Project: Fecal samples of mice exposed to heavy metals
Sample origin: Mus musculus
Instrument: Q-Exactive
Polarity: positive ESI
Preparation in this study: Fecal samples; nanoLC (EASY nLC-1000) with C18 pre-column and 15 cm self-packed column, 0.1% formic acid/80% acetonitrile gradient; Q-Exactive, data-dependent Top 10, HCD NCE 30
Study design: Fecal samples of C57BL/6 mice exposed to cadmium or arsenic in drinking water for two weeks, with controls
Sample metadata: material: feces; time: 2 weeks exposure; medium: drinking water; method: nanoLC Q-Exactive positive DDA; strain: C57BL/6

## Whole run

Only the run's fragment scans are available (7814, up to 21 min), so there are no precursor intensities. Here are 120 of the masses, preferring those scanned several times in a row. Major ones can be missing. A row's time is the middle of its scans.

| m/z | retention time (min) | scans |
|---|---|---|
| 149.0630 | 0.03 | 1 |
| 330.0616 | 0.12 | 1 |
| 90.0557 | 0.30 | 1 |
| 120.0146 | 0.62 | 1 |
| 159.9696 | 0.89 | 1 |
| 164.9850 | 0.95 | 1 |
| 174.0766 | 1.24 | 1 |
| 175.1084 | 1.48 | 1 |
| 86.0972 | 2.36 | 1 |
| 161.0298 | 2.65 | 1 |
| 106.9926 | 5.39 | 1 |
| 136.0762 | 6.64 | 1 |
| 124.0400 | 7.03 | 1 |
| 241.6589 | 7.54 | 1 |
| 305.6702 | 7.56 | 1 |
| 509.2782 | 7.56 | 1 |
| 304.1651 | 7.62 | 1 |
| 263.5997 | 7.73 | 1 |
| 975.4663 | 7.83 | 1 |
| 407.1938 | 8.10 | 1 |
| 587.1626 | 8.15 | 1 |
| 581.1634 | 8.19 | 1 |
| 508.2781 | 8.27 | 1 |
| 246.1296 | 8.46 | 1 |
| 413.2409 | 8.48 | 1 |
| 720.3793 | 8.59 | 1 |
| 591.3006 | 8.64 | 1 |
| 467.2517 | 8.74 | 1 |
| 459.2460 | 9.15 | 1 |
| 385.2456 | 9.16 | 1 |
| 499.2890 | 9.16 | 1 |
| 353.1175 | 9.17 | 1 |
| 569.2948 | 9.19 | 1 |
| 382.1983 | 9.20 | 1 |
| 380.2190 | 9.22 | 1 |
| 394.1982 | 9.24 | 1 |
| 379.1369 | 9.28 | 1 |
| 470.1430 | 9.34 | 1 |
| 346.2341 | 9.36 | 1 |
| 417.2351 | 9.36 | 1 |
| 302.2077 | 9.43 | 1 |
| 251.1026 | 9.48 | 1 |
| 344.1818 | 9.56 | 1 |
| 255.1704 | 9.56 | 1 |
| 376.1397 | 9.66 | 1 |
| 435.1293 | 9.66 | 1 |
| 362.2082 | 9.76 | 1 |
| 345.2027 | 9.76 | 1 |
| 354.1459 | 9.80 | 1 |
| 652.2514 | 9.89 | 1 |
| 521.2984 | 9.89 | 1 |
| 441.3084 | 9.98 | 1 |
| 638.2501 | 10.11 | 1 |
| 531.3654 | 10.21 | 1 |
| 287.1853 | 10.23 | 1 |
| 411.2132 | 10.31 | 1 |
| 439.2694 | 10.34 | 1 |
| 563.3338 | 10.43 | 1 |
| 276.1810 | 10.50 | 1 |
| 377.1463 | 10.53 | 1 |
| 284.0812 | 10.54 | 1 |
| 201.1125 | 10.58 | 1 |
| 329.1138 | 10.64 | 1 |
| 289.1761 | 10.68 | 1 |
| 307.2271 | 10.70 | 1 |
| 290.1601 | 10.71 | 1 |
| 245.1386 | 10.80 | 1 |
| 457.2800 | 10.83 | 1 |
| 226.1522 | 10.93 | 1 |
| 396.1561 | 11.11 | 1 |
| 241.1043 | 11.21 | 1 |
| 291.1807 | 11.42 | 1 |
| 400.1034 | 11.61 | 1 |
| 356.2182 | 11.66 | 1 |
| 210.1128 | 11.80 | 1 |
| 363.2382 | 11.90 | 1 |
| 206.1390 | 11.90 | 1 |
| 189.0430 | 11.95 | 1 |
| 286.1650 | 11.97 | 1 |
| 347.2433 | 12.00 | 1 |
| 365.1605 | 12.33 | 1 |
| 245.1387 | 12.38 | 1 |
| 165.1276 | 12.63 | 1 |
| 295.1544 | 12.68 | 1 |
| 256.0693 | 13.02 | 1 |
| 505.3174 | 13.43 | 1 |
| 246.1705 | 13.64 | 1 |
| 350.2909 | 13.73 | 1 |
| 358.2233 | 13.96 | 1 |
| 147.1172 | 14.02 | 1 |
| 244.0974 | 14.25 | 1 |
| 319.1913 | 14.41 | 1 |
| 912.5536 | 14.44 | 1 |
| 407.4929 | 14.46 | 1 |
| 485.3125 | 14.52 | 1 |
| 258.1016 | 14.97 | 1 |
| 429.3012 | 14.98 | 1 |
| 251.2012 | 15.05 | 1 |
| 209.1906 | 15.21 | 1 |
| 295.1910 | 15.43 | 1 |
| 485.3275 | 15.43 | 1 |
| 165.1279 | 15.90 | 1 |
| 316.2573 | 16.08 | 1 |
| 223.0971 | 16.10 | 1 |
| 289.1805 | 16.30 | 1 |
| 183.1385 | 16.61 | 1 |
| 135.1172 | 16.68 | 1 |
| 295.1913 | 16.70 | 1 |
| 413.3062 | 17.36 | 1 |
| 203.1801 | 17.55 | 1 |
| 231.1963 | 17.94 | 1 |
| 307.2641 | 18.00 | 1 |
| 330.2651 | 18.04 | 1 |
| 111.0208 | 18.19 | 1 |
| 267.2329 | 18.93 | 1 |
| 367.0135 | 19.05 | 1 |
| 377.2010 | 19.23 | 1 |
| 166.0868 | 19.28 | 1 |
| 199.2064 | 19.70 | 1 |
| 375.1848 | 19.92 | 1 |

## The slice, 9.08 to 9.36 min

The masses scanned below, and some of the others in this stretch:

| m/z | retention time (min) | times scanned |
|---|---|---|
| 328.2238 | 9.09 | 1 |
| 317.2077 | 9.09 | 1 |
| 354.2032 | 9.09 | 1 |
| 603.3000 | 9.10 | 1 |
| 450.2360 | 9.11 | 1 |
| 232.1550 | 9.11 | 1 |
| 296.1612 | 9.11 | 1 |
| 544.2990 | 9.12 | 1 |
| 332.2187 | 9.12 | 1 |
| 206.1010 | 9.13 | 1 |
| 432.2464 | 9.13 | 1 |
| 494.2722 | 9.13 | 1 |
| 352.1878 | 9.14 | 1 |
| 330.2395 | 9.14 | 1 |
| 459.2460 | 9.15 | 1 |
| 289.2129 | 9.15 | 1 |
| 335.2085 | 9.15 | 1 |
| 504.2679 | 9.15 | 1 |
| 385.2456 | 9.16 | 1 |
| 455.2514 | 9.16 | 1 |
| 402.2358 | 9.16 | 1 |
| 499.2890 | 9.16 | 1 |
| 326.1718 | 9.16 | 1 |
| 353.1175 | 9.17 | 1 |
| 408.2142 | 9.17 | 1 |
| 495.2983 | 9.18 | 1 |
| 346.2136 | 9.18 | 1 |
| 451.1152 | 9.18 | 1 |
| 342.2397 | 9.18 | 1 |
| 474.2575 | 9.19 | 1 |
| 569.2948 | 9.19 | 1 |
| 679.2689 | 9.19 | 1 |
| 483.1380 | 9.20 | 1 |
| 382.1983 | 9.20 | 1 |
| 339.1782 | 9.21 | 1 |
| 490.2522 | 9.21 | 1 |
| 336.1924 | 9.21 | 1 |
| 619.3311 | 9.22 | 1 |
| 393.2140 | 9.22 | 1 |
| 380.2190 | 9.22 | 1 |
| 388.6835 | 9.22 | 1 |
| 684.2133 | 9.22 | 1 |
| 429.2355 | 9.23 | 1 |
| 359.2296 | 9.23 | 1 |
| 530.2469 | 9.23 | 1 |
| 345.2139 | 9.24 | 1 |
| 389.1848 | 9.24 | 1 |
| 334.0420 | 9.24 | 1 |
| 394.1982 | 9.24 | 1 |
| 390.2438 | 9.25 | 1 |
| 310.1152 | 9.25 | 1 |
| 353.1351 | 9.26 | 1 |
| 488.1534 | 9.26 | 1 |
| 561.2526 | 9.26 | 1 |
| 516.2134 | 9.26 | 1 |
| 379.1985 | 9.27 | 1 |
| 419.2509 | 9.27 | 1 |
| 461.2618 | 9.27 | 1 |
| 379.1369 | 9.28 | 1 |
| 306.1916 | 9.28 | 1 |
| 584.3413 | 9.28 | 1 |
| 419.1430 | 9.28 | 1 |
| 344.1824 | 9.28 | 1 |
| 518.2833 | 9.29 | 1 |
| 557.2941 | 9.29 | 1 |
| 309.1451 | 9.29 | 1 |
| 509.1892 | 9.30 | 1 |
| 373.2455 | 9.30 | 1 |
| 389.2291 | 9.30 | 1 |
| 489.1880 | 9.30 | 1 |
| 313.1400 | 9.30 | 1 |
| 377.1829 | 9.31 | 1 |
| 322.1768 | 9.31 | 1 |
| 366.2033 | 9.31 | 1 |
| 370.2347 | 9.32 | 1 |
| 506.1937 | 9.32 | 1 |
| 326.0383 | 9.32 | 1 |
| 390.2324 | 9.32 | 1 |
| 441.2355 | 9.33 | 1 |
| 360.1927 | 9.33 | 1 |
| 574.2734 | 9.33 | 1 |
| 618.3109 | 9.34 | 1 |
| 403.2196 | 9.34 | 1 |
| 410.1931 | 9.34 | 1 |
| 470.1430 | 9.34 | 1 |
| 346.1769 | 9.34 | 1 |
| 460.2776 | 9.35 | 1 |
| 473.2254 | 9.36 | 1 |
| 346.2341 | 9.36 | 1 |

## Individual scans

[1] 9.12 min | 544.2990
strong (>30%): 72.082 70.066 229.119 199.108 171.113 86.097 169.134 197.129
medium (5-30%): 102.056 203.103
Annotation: Best ion formula, uncertain: C24H42N5O9+. This scan alone may not settle the call. Confidence 0.76.
Peak assignments: m/z 70.066 C4H8N+; m/z 72.082 C4H10N+; m/z 86.097 C5H12N+; m/z 102.056 C4H8NO2+; m/z 169.134 C9H17N2O+; m/z 171.113 C8H15N2O2+; m/z 197.129 C10H17N2O2+; m/z 199.108 C9H15N2O3+; m/z 203.103 C8H15N2O4+; m/z 229.119 C10H17N2O4+

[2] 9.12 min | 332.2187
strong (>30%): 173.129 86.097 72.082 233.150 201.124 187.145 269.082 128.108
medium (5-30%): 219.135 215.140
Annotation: Ion C15H30N3O5+, likely [M+H]+ of C15H29N3O5; structure open. Confidence 0.94.
Chance of each structure for C15H29N3O5 [M+H]+: Thr-Val-Leu, CC(C)CC(NC(=O)C(NC(=O)C(N)C(C)O)C(C)C)C(=O)O 0.20; Thr-Val-Ile, CCC(C)C(NC(=O)C(NC(=O)C(N)C(C)O)C(C)C)C(=O)O 0.14; none of these 0.66
Peak assignments: m/z 72.082 C4H10N+; m/z 86.097 C5H12N+; m/z 128.108 C7H14NO+; m/z 173.129 C8H17N2O2+; m/z 187.145 C9H19N2O2+; m/z 201.124 C9H17N2O3+; m/z 215.140 C10H19N2O3+; m/z 219.135 C9H19N2O4+; m/z 233.150 C10H21N2O4+

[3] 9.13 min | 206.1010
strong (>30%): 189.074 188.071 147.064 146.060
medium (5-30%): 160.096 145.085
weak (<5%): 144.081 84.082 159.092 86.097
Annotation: Composition C11H13N2O2+; not identified further. The selected precursor is its M+1 isotope peak.

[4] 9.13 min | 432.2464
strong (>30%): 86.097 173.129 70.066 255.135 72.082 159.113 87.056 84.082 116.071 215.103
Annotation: Best ion formula, uncertain: C18H34N5O7+. Confidence 0.59.
Peak assignments: m/z 70.066 C4H8N+; m/z 72.082 C4H10N+; m/z 84.082 C5H10N+; m/z 86.097 C5H12N+; m/z 87.056 C3H7N2O+; m/z 116.071 C5H10NO2+; m/z 159.113 C7H15N2O2+; m/z 173.129 C8H17N2O2+; m/z 215.103 C9H15N2O4+; m/z 255.135 C12H19N2O4+

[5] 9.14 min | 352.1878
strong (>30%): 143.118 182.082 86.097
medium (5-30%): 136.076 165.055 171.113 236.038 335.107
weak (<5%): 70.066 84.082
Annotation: Ion C17H26N3O5+, likely [M+H]+ of C17H25N3O5; structure open. Confidence 0.99.
Chance of each structure for C17H25N3O5 [M+H]+: Gly-Leu-Tyr, CC(C)CC(NC(=O)CN)C(=O)NC(Cc1ccc(O)cc1)C(=O)O 0.20; Gly-Ile-Tyr, CCC(C)C(NC(=O)CN)C(=O)NC(Cc1ccc(O)cc1)C(=O)O 0.12; none of these 0.68
Peak assignments: m/z 70.066 C4H8N+; m/z 84.082 C5H10N+; m/z 86.097 C5H12N+; m/z 136.076 C8H10NO+; m/z 143.118 C7H15N2O+; m/z 165.055 C9H9O3+; m/z 171.113 C8H15N2O2+; m/z 182.082 C9H12NO3+

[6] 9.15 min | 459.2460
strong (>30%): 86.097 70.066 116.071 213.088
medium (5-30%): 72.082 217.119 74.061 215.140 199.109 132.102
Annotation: Best ion formula, uncertain: C20H35N4O8+. This ion alone may not settle the call. Confidence 0.83.
Peak assignments: m/z 70.066 C4H8N+; m/z 72.082 C4H10N+; m/z 74.061 C3H8NO+; m/z 86.097 C5H12N+; m/z 116.071 C5H10NO2+; m/z 132.102 C6H14NO2+; m/z 199.109 C9H15N2O3+; m/z 213.088 C9H13N2O4+; m/z 215.140 C10H19N2O3+; m/z 217.119 C9H17N2O4+

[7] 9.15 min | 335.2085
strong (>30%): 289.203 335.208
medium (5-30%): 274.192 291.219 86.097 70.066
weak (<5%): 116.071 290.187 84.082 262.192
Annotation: Precursor loses CH2O2 to 289.203. Formula candidates: C17H27N4O3+ 0.77; C16H31O7+ 0.10. The first would be C17H26N4O3 as [M+H]+. If C17H27N4O3+: assigned product ions: 291.219 C16H27N4O+, 290.187 C16H24N3O2+, 289.203 C16H25N4O+, 274.192 C16H24N3O+, 116.071 C5H10NO2+, 86.097 C5H12N+, 84.082 C5H10N+, 70.066 C4H8N+. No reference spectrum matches.

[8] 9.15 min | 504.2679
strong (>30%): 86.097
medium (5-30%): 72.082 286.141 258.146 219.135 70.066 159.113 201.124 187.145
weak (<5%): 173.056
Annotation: Ion C21H38N5O9+, likely [M+H]+ of C21H37N5O9; structure open. This scan alone may not settle the call. Confidence 0.86.
Peak assignments: m/z 70.066 C4H8N+; m/z 72.082 C4H10N+; m/z 86.097 C5H12N+; m/z 159.113 C7H15N2O2+; m/z 173.056 C6H9N2O4+; m/z 187.145 C9H19N2O2+; m/z 201.124 C9H17N2O3+; m/z 219.135 C9H19N2O4+; m/z 258.146 C11H20N3O4+; m/z 286.141 C12H20N3O5+

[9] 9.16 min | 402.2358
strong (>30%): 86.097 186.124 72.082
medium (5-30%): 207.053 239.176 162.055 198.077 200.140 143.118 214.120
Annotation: Best ion formula, uncertain: C17H32N5O6+. Confidence 0.81.
Peak assignments: m/z 72.082 C4H10N+; m/z 86.097 C5H12N+; m/z 143.118 C7H15N2O+; m/z 162.055 C9H8NO2+; m/z 186.124 C8H16N3O2+; m/z 198.077 C9H12NO4+; m/z 200.140 C9H18N3O2+; m/z 207.053 C8H7N4O3+; m/z 214.120 C9H16N3O3+; m/z 239.176 C13H23N2O2+

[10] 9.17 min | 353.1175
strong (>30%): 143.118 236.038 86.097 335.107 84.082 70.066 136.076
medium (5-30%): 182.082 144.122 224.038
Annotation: Precursor loses H2O to 335.107. Formula candidates: C16H21N2O5S+ 0.71. The first would be C16H20N2O5S as [M+H]+. If C16H21N2O5S+: assigned product ions: 335.107 C16H19N2O4S+, 236.038 C11H10NO3S+, 224.038 C10H10NO3S+, 182.082 C9H12NO3+, 143.118 C7H15N2O+, 136.076 C8H10NO+, 86.097 C5H12N+, 84.082 C5H10N+, 70.066 C4H8N+. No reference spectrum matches.

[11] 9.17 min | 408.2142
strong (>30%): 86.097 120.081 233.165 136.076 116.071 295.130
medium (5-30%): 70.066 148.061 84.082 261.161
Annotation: Ion C20H30N3O6+, likely [M+H]+ of C20H29N3O6; structure open. Confidence 0.98. Likely class: Polypeptides.
Chance of each structure for C20H29N3O6 [M+H]+: Ile-Phe-Glu, CCC(C)C(N)C(=O)NC(Cc1ccccc1)C(=O)NC(CCC(=O)O)C(=O)O 0.17; Leu-Phe-Glu, CC(C)CC(N)C(=O)NC(Cc1ccccc1)C(=O)NC(CCC(=O)O)C(=O)O 0.12; none of these 0.71
Peak assignments: m/z 70.066 C4H8N+; m/z 84.082 C5H10N+; m/z 86.097 C5H12N+; m/z 116.071 C5H10NO2+; m/z 120.081 C8H10N+; m/z 136.076 C8H10NO+; m/z 148.061 C5H10NO4+; m/z 233.165 C14H21N2O+; m/z 261.161 C15H21N2O2+; m/z 295.130 C14H19N2O5+

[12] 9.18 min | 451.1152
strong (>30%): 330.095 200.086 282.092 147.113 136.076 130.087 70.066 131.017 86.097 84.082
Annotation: Best ion formula, uncertain: C16H27N4O5S3+. Confidence 0.60.
Peak assignments: m/z 70.066 C4H8N+; m/z 84.082 C5H10N+; m/z 86.097 C5H12N+; m/z 130.087 C6H12NO2+; m/z 131.017 C5H7O2S+; m/z 136.076 C8H10NO+; m/z 147.113 C6H15N2O2+; m/z 200.086 C8H14N3OS+; m/z 282.092 C12H16N3O3S+; m/z 330.095 C13H20N3O3S2+

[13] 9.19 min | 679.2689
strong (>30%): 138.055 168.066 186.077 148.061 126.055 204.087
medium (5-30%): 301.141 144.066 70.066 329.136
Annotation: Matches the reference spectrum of (NAG)(anNAM)-Ae. Formula C27H42N4O16, ion [M+H]+, structure CC(=O)NC1C(OC2C3COC(O3)C(NC(C)=O)C2OC(C)C(=O)NC(C)C(=O)NC(CCC(=O)O)C(=O)O)OC(CO)C(O)C1O. (Organic acids and derivatives / Carboxylic acids and derivatives).
Peak assignments: m/z 126.055 C6H8NO2+; m/z 138.055 C7H8NO2+; m/z 144.066 C6H10NO3+; m/z 148.061 C5H10NO4+; m/z 168.066 C8H10NO3+; m/z 186.077 C8H12NO4+; m/z 204.087 C8H14NO5+ HexNAc oxonium; m/z 301.141 C13H21N2O6+

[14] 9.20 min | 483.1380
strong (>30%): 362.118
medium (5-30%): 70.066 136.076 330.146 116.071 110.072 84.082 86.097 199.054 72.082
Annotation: Ion C20H27N4O6S2+, likely [M+H]+ of C20H26N4O6S2; structure open. Confidence 0.80.
Peak assignments: m/z 70.066 C4H8N+; m/z 72.082 C4H10N+; m/z 84.082 C5H10N+; m/z 86.097 C5H12N+; m/z 110.072 C5H8N3+; m/z 116.071 C5H10NO2+; m/z 136.076 C8H10NO+; m/z 330.146 C17H20N3O4+; m/z 362.118 C17H20N3O4S+

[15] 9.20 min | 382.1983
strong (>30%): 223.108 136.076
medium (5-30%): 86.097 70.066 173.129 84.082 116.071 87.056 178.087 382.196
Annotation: Tentatively Ser-Tyr-Ile, CCC(C)C(NC(=O)C(Cc1ccc(O)cc1)NC(=O)C(N)CO)C(=O)O or a related isomer (C18H27N3O6, [M+H]+). Confidence 0.51.
Chance of each structure for C18H27N3O6 [M+H]+: Ser-Tyr-Ile, CCC(C)C(NC(=O)C(Cc1ccc(O)cc1)NC(=O)C(N)CO)C(=O)O 0.17; Ser-Tyr-Leu, CC(C)CC(NC(=O)C(Cc1ccc(O)cc1)NC(=O)C(N)CO)C(=O)O 0.13; none of these 0.70
Peak assignments: m/z 70.066 C4H8N+; m/z 84.082 C5H10N+; m/z 86.097 C5H12N+; m/z 87.056 C3H7N2O+; m/z 116.071 C5H10NO2+; m/z 136.076 C8H10NO+; m/z 173.129 C8H17N2O2+; m/z 178.087 C10H12NO2+; m/z 223.108 C11H15N2O3+; m/z 382.196 C18H28N3O6+ precursor

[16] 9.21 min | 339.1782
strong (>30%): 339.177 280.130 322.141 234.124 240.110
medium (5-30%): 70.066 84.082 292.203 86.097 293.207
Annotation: Small ions: 86.097 C5H12N+, 84.082 C5H10N+, 70.066 C4H8N+. Possible markers: 86.097 (leucine or isoleucine immonium), 84.082 (lysine or pipecolate immonium), 70.066 (proline immonium). No confident formula. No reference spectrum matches.

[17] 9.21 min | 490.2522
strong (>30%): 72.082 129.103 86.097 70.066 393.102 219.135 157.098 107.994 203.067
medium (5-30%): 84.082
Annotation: Best ion formula, uncertain: C20H36N5O9+. Confidence 0.59.
Peak assignments: m/z 70.066 C4H8N+; m/z 72.082 C4H10N+; m/z 84.082 C5H10N+; m/z 86.097 C5H12N+; m/z 107.994 CH2NO5+; m/z 129.103 C6H13N2O+; m/z 157.098 C7H13N2O2+; m/z 203.067 C7H11N2O5+; m/z 219.135 C9H19N2O4+

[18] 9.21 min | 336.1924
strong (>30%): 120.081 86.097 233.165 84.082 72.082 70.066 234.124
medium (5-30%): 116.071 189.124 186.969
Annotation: Tentatively Phe-Leu-Gly, CC(C)CC(NC(=O)C(N)Cc1ccccc1)C(=O)NCC(=O)O or a related isomer (C17H25N3O4, [M+H]+). Confidence 0.52.
Peak assignments: m/z 70.066 C4H8N+; m/z 72.082 C4H10N+; m/z 84.082 C5H10N+; m/z 86.097 C5H12N+; m/z 116.071 C5H10NO2+; m/z 120.081 C8H10N+; m/z 189.124 C8H17N2O3+; m/z 233.165 C14H21N2O+; m/z 234.124 C12H16N3O2+

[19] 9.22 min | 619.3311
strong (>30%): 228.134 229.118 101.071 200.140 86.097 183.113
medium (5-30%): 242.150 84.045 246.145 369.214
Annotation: Best ion formula, uncertain: C26H47N6O11+. This ion alone may not settle the call. Confidence 0.75.
Peak assignments: m/z 84.045 C4H6NO+; m/z 86.097 C5H12N+; m/z 101.071 C4H9N2O+; m/z 183.113 C9H15N2O2+; m/z 200.140 C9H18N3O2+; m/z 228.134 C8H16N6O2+•; m/z 229.118 C8H15N5O3+•

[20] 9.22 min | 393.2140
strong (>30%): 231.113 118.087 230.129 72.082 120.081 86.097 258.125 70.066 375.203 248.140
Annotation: Likely Gln-Phe-Val, CC(C)C(NC(=O)C(Cc1ccccc1)NC(=O)C(N)CCC(N)=O)C(=O)O or a close isomer (C19H28N4O5, [M+H]+). Confidence 0.72. Likely class: Polypeptides.
Peak assignments: m/z 70.066 C4H8N+; m/z 72.082 C4H10N+; m/z 86.097 C5H12N+; m/z 118.087 C5H12NO2+; m/z 120.081 C8H10N+; m/z 230.129 C13H16N3O+; m/z 231.113 C13H15N2O2+; m/z 248.140 C13H18N3O2+; m/z 258.125 C14H16N3O2+; m/z 375.203 C19H27N4O4+

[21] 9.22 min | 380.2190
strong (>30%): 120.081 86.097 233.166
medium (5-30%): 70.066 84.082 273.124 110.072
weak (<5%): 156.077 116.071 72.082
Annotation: Ion C19H30N3O5+, likely [M+H]+ of C19H29N3O5; structure open. Confidence 0.97. Likely class: Polypeptides.
Chance of each structure for C19H29N3O5 [M+H]+: Ile-Phe-Thr, CCC(C)C(N)C(=O)NC(Cc1ccccc1)C(=O)NC(C(=O)O)C(C)O 0.22; Leu-Phe-Thr, CC(C)CC(N)C(=O)NC(Cc1ccccc1)C(=O)NC(C(=O)O)C(C)O 0.19; none of these 0.59
Peak assignments: m/z 70.066 C4H8N+; m/z 72.082 C4H10N+; m/z 84.082 C5H10N+; m/z 86.097 C5H12N+; m/z 110.072 C5H8N3+; m/z 116.071 C5H10NO2+; m/z 120.081 C8H10N+; m/z 156.077 C6H10N3O2+; m/z 233.166 C14H21N2O+

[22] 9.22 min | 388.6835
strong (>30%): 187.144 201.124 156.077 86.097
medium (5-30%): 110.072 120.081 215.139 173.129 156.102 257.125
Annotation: Small ions: 156.077 C6H10N3O2+, 120.081 C8H10N+, 110.072 C5H8N3+, 86.097 C5H12N+. Possible markers: 120.081 (phenylalanine immonium), 110.072 (histidine immonium), 86.097 (leucine or isoleucine immonium). No confident formula. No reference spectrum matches.

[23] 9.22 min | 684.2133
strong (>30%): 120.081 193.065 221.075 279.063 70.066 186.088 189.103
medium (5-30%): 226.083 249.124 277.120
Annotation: Ion C27H38N7O10S2+, likely [M+H]+ of C27H37N7O10S2; structure open. Confidence 0.78.
Chance of each structure for C27H37N7O10S2 [M+H]+: CC1NC(=O)C(CC(N)=O)NC(=O)C(CCC(=O)O)NC(=O)C(Cc2ccccc2)NC(=O)C(N)CSSCC(C(=O)O)NC1=O (in silico) 0.13; none of these 0.87
Peak assignments: m/z 70.066 C4H8N+; m/z 120.081 C8H10N+; m/z 186.088 C7H12N3O3+; m/z 189.103 C11H13N2O+; m/z 193.065 C6H13N2O3S+; m/z 221.075 C11H13N2OS+; m/z 226.083 C9H12N3O4+; m/z 249.124 C13H17N2O3+

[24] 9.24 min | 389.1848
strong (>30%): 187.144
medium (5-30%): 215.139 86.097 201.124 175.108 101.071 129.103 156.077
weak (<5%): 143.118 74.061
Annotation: Tentatively NC(CO)C(=O)NC(Cc1c[nH]c2ccccc12)C(=O)N1CCCC1C(=O)O or a related isomer (C19H24N4O5, [M+H]+). This scan alone may not settle the call. Confidence 0.51.
Peak assignments: m/z 86.097 C5H12N+; m/z 101.071 C4H9N2O+; m/z 129.103 C6H13N2O+; m/z 143.118 C7H15N2O+; m/z 156.077 C6H10N3O2+; m/z 175.108 C7H15N2O3+; m/z 187.144 C9H19N2O2+; m/z 201.124 C9H17N2O3+; m/z 215.139 C10H19N2O3+

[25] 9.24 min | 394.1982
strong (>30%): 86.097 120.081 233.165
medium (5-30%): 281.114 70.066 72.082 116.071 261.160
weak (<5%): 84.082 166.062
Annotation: Tentatively Ile-Phe-Asp, CCC(C)C(N)C(=O)NC(Cc1ccccc1)C(=O)NC(CC(=O)O)C(=O)O or a related isomer (C19H27N3O6, [M+H]+). Confidence 0.51. Likely class: Carboxylic acids and derivatives.
Peak assignments: m/z 70.066 C4H8N+; m/z 72.082 C4H10N+; m/z 86.097 C5H12N+; m/z 116.071 C5H10NO2+; m/z 120.081 C8H10N+; m/z 233.165 C14H21N2O+; m/z 261.160 C15H21N2O2+; m/z 281.114 C13H17N2O5+

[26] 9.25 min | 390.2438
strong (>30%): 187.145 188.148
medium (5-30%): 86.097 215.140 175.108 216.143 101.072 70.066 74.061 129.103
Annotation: Ion C17H33N4O6+, likely [M+H]+ of C17H32N4O6; structure open. The selected precursor is its M+1 isotope peak. Confidence 0.88.

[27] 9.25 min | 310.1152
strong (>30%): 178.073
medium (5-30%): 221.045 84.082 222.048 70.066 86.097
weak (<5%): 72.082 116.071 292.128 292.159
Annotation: Ion C12H16N5O5+, likely [M+H]+ of C12H15N5O5; structure open. Confidence 0.86.
Peak assignments: m/z 70.066 C4H8N+; m/z 72.082 C4H10N+; m/z 84.082 C5H10N+; m/z 86.097 C5H12N+; m/z 178.073 C7H8N5O+

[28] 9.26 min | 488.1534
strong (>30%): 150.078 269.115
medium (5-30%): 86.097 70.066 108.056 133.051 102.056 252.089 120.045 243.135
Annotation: Small ions: 108.056 C5H6N3+, 102.056 C4H8NO2+, 86.097 C5H12N+, 70.066 C4H8N+. Possible markers: 86.097 (leucine or isoleucine immonium), 70.066 (proline immonium). No confident formula. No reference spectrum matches.

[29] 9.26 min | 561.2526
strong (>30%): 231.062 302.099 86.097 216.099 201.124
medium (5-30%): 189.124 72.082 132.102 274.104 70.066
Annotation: Small ions: 86.097 C5H12N+, 72.082 C4H10N+, 70.066 C4H8N+. Possible markers: 86.097 (leucine or isoleucine immonium), 70.066 (proline immonium). No confident formula. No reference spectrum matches.

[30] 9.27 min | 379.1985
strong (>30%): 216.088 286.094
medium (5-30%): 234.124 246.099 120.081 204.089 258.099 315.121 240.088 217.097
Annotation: Tentatively Asn-Val-Phe, CC(C)C(NC(=O)C(N)CC(N)=O)C(=O)NC(Cc1ccccc1)C(=O)O or a related isomer (C18H26N4O5, [M+H]+). Confidence 0.58. Likely class: Polypeptides. This scan alone may not settle the call.
Peak assignments: m/z 120.081 C8H10N+; m/z 204.089 C8H14NO5+; m/z 216.088 C9H14NO5+; m/z 234.124 C12H16N3O2+; m/z 240.088 C11H14NO5+

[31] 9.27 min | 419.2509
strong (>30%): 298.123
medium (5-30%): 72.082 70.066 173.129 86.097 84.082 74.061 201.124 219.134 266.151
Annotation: Small ions: 86.097 C5H12N+, 84.082 C5H10N+, 74.061 C3H8NO+, 72.082 C4H10N+, 70.066 C4H8N+. Possible markers: 86.097 (leucine or isoleucine immonium), 70.066 (proline immonium). No confident formula. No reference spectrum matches.

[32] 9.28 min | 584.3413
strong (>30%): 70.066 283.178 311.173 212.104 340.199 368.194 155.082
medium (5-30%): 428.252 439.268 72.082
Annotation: Small ions: 72.082 C4H10N+, 70.066 C4H8N+. Possible markers: 70.066 (proline immonium). No confident formula. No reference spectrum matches.

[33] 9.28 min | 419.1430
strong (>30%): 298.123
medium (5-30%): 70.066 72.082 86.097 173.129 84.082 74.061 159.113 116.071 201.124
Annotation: Small ions: 116.071 C5H10NO2+, 86.097 C5H12N+, 84.082 C5H10N+, 74.061 C3H8NO+, 72.082 C4H10N+, 70.066 C4H8N+. Possible markers: 86.097 (leucine or isoleucine immonium), 84.082 (lysine or pipecolate immonium), 70.066 (proline immonium). Formula candidates: C16H27N4O5S2+ 0.11. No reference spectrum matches.

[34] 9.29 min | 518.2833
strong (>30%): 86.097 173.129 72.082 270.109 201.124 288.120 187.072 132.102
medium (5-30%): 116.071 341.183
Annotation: Ion C22H40N5O9+, likely [M+H]+ of C22H39N5O9; structure open. Confidence 0.85.
Peak assignments: m/z 72.082 C4H10N+; m/z 86.097 C5H12N+; m/z 116.071 C5H10NO2+; m/z 132.102 C6H14NO2+; m/z 173.129 C8H17N2O2+; m/z 187.072 C7H11N2O4+; m/z 201.124 C9H17N2O3+; m/z 270.109 C11H16N3O5+; m/z 288.120 C11H18N3O6+

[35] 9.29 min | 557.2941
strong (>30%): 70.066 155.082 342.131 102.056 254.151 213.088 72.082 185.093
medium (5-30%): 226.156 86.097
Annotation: Best ion formula, uncertain: C24H41N6O9+. Confidence 0.57.
Chance of each structure for C24H40N6O9 [M+H]+: CC(C)C(N)C(=O)NCC(=O)N1CCCC1C(=O)NC(CO)C(=O)NC(C(=O)N1CCCC1C(=O)O)C(C)O (in silico) 0.08; CCC(C)C(N)C(=O)NC(CC(=O)O)C(=O)N1CCCC1C(=O)NC(C(=O)NC(CC(N)=O)C(=O)O)C(C)C 0.04; none of these 0.88
Peak assignments: m/z 70.066 C4H8N+; m/z 72.082 C4H10N+; m/z 86.097 C5H12N+; m/z 102.056 C4H8NO2+; m/z 155.082 C7H11N2O2+; m/z 185.093 C8H13N2O3+; m/z 213.088 C9H13N2O4+; m/z 226.156 C11H20N3O2+; m/z 254.151 C12H20N3O3+; m/z 342.131 C14H20N3O7+

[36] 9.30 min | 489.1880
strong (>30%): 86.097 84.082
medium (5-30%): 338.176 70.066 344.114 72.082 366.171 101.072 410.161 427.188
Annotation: Small ions: 101.072 C4H9N2O+, 86.097 C5H12N+, 84.082 C5H10N+, 72.082 C4H10N+, 70.066 C4H8N+. Possible markers: 86.097 (leucine or isoleucine immonium), 84.082 (lysine or pipecolate immonium), 70.066 (proline immonium). Formula candidates: C24H29N2O9+ 0.39. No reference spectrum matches.

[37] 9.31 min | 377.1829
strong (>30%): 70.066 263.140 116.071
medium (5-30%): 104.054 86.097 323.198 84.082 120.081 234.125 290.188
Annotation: Tentatively Asn-Phe-Pro, NC(=O)CC(N)C(=O)NC(Cc1ccccc1)C(=O)N1CCCC1C(=O)O or a related isomer (C18H24N4O5, [M+H]+). Confidence 0.51.
Peak assignments: m/z 70.066 C4H8N+; m/z 84.082 C5H10N+; m/z 86.097 C5H12N+; m/z 116.071 C5H10NO2+; m/z 120.081 C8H10N+; m/z 234.125 C12H16N3O2+; m/z 263.140 C14H19N2O3+; m/z 290.188 C16H24N3O2+

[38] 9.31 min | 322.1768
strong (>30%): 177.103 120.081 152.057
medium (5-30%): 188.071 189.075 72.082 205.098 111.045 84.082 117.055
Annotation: Tentatively Gly-Phe-Val, CC(C)C(NC(=O)C(Cc1ccccc1)NC(=O)CN)C(=O)O or a related isomer (C16H23N3O4, [M+H]+). Confidence 0.52.
Chance of each structure for C16H23N3O4 [M+H]+: Gly-Phe-Val, CC(C)C(NC(=O)C(Cc1ccccc1)NC(=O)CN)C(=O)O 0.41; none of these 0.59
Peak assignments: m/z 72.082 C4H10N+; m/z 84.082 C5H10N+; m/z 111.045 C6H7O2+; m/z 117.055 C5H9O3+; m/z 120.081 C8H10N+; m/z 177.103 C10H13N2O+; m/z 188.071 C11H10NO2+; m/z 205.098 C11H13N2O2+

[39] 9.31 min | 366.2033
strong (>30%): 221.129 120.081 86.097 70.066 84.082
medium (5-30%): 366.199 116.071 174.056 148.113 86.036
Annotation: Tentatively Thr-Phe-Val, CC(C)C(NC(=O)C(Cc1ccccc1)NC(=O)C(N)C(C)O)C(=O)O or a related isomer (C18H27N3O5, [M+H]+). Confidence 0.51.
Peak assignments: m/z 70.066 C4H8N+; m/z 84.082 C5H10N+; m/z 86.097 C5H12N+; m/z 116.071 C5H10NO2+; m/z 120.081 C8H10N+; m/z 148.113 C10H14N+; m/z 174.056 C10H8NO2+; m/z 221.129 C12H17N2O2+

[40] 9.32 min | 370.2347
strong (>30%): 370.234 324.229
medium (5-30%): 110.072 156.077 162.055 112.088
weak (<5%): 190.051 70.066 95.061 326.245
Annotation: Best ion formula, uncertain: C18H32N3O5+. This scan alone may not settle the call. Confidence 0.78.
Peak assignments: m/z 70.066 C4H8N+; m/z 95.061 C5H7N2+; m/z 110.072 C5H8N3+; m/z 112.088 C5H10N3+; m/z 156.077 C6H10N3O2+; m/z 162.055 C9H8NO2+; m/z 190.051 C10H8NO3+; m/z 324.229 C17H30N3O3+; m/z 326.245 C17H32N3O3+; m/z 370.234 C18H32N3O5+ precursor

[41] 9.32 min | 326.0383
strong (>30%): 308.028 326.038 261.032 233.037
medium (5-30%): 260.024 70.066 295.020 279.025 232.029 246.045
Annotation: [M+H]+ of C11H11N5O3S2, probably Urothion, CSc1c(C(O)CO)sc2nc3nc(N)[nH]c(=O)c3nc12. Confidence 0.76. Likely class: Pteridines and derivatives.
Chance of each structure for C11H11N5O3S2 [M+H]+: Urothion, CSc1c(C(O)CO)sc2nc3nc(N)[nH]c(=O)c3nc12 0.76; none of these 0.24
Peak assignments: m/z 70.066 C4H8N+; m/z 232.029 C9H6N5OS+; m/z 233.037 C9H7N5OS+•; m/z 246.045 C10H8N5OS+; m/z 260.024 C10H6N5O2S+; m/z 261.032 C10H7N5O2S+•; m/z 295.020 C10H9N5O2S2+•; m/z 308.028 C11H10N5O2S2+; m/z 326.038 C11H12N5O3S2+ precursor

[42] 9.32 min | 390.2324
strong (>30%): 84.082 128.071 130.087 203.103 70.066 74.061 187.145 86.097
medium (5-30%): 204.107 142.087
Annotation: Ion C18H33N2O7+, likely [M+H]+ of C18H32N2O7; structure open. Confidence 0.80. Likely class: Carboxylic acids and derivatives. The selected precursor is its M+1 isotope peak.

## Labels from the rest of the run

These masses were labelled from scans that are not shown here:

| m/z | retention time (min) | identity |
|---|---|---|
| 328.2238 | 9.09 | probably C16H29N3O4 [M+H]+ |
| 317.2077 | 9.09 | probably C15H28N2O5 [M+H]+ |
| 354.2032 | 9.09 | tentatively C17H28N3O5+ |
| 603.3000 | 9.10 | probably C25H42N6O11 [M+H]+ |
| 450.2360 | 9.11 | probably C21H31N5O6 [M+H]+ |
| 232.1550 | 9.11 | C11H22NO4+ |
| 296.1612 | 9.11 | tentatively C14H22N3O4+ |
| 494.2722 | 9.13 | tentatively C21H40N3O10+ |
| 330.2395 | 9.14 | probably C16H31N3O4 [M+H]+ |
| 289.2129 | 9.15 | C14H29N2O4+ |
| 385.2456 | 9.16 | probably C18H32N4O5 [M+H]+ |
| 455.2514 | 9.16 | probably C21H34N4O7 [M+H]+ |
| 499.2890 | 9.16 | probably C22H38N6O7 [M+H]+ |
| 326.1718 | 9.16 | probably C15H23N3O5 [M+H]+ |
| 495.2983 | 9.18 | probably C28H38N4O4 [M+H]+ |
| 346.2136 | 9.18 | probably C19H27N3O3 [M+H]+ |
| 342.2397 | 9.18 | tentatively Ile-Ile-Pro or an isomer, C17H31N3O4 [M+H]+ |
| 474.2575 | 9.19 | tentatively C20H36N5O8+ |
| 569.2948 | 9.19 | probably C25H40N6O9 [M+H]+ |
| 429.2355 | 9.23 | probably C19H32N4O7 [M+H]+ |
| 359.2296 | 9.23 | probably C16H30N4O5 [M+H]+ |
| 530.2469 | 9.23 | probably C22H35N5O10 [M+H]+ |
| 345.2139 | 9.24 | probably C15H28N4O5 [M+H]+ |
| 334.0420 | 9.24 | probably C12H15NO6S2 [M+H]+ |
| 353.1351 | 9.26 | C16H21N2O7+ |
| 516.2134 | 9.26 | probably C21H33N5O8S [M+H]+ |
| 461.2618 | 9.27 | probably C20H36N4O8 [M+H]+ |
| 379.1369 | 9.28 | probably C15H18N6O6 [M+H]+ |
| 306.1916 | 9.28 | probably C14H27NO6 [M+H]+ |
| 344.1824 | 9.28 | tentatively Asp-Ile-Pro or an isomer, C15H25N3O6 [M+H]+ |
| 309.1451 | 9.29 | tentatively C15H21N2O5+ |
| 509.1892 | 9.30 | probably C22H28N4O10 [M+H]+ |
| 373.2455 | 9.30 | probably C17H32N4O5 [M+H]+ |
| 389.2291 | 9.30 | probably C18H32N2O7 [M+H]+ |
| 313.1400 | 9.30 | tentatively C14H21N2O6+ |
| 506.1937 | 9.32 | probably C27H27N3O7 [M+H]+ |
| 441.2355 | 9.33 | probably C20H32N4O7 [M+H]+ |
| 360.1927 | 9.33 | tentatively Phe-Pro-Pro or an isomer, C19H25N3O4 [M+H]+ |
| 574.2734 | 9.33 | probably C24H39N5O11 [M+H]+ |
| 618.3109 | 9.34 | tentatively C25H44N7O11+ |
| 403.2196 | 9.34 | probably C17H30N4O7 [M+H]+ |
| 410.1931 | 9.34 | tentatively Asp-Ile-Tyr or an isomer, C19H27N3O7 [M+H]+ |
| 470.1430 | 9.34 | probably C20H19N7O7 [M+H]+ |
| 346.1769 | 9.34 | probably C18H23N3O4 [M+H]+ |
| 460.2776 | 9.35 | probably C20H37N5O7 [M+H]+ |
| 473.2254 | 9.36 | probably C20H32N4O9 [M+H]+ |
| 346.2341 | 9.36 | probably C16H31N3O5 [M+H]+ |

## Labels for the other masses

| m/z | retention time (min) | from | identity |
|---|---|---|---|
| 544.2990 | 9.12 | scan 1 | tentatively C24H42N5O9+ |
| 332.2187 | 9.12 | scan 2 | probably C15H29N3O5 [M+H]+ |
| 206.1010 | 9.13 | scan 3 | perhaps an isotope peak of C11H13N2O2+ |
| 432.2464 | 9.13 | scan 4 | tentatively C18H34N5O7+ |
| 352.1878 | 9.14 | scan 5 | probably C17H25N3O5 [M+H]+ |
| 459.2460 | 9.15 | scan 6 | tentatively C20H35N4O8+ |
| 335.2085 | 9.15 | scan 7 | not assigned |
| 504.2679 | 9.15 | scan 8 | probably C21H37N5O9 [M+H]+ |
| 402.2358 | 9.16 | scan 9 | tentatively C17H32N5O6+ |
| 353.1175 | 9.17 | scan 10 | not assigned |
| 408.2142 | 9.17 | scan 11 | probably C20H29N3O6 [M+H]+ |
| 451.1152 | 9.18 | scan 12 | tentatively C16H27N4O5S3+ |
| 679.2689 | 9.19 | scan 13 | putatively (NAG)(anNAM)-Ae, C27H42N4O16 [M+H]+ |
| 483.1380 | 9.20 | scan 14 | probably C20H26N4O6S2 [M+H]+ |
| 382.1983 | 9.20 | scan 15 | tentatively Ser-Tyr-Ile or an isomer, C18H27N3O6 [M+H]+ |
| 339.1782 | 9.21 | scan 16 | not assigned |
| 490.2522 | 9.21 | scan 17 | tentatively C20H36N5O9+ |
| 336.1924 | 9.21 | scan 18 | tentatively Phe-Leu-Gly or an isomer, C17H25N3O4 [M+H]+ |
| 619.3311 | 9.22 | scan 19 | tentatively C26H47N6O11+ |
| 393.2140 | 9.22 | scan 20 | likely Gln-Phe-Val or an isomer, C19H28N4O5 [M+H]+ |
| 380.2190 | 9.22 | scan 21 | probably C19H29N3O5 [M+H]+ |
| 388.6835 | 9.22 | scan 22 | not assigned |
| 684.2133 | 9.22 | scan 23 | probably C27H37N7O10S2 [M+H]+ |
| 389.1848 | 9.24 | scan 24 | tentatively NC(CO)C(=O)NC(Cc1c[nH]c2ccccc12)C(=O)N1CCCC1C(=O)O or an isomer, C19H24N4O5 [M+H]+ |
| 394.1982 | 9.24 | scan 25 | tentatively Ile-Phe-Asp or an isomer, C19H27N3O6 [M+H]+ |
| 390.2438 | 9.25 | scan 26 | perhaps an isotope peak of C17H33N4O6+ |
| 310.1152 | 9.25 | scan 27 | probably C12H15N5O5 [M+H]+ |
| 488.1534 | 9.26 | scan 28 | not assigned |
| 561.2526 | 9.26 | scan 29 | not assigned |
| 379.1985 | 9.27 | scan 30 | tentatively Asn-Val-Phe or an isomer, C18H26N4O5 [M+H]+ |
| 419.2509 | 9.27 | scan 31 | not assigned |
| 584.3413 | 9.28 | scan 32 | not assigned |
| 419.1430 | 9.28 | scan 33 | not assigned |
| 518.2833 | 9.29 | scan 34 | probably C22H39N5O9 [M+H]+ |
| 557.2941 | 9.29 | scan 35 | tentatively C24H41N6O9+ |
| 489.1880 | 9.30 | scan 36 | not assigned |
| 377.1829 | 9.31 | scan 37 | tentatively Asn-Phe-Pro or an isomer, C18H24N4O5 [M+H]+ |
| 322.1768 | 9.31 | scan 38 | tentatively Gly-Phe-Val or an isomer, C16H23N3O4 [M+H]+ |
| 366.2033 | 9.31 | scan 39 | tentatively Thr-Phe-Val or an isomer, C18H27N3O5 [M+H]+ |
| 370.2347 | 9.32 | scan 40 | tentatively C18H32N3O5+ |
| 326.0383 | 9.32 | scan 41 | likely Urothion, C11H11N5O3S2 [M+H]+ |
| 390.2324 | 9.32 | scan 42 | perhaps an isotope peak of C18H33N2O7+ |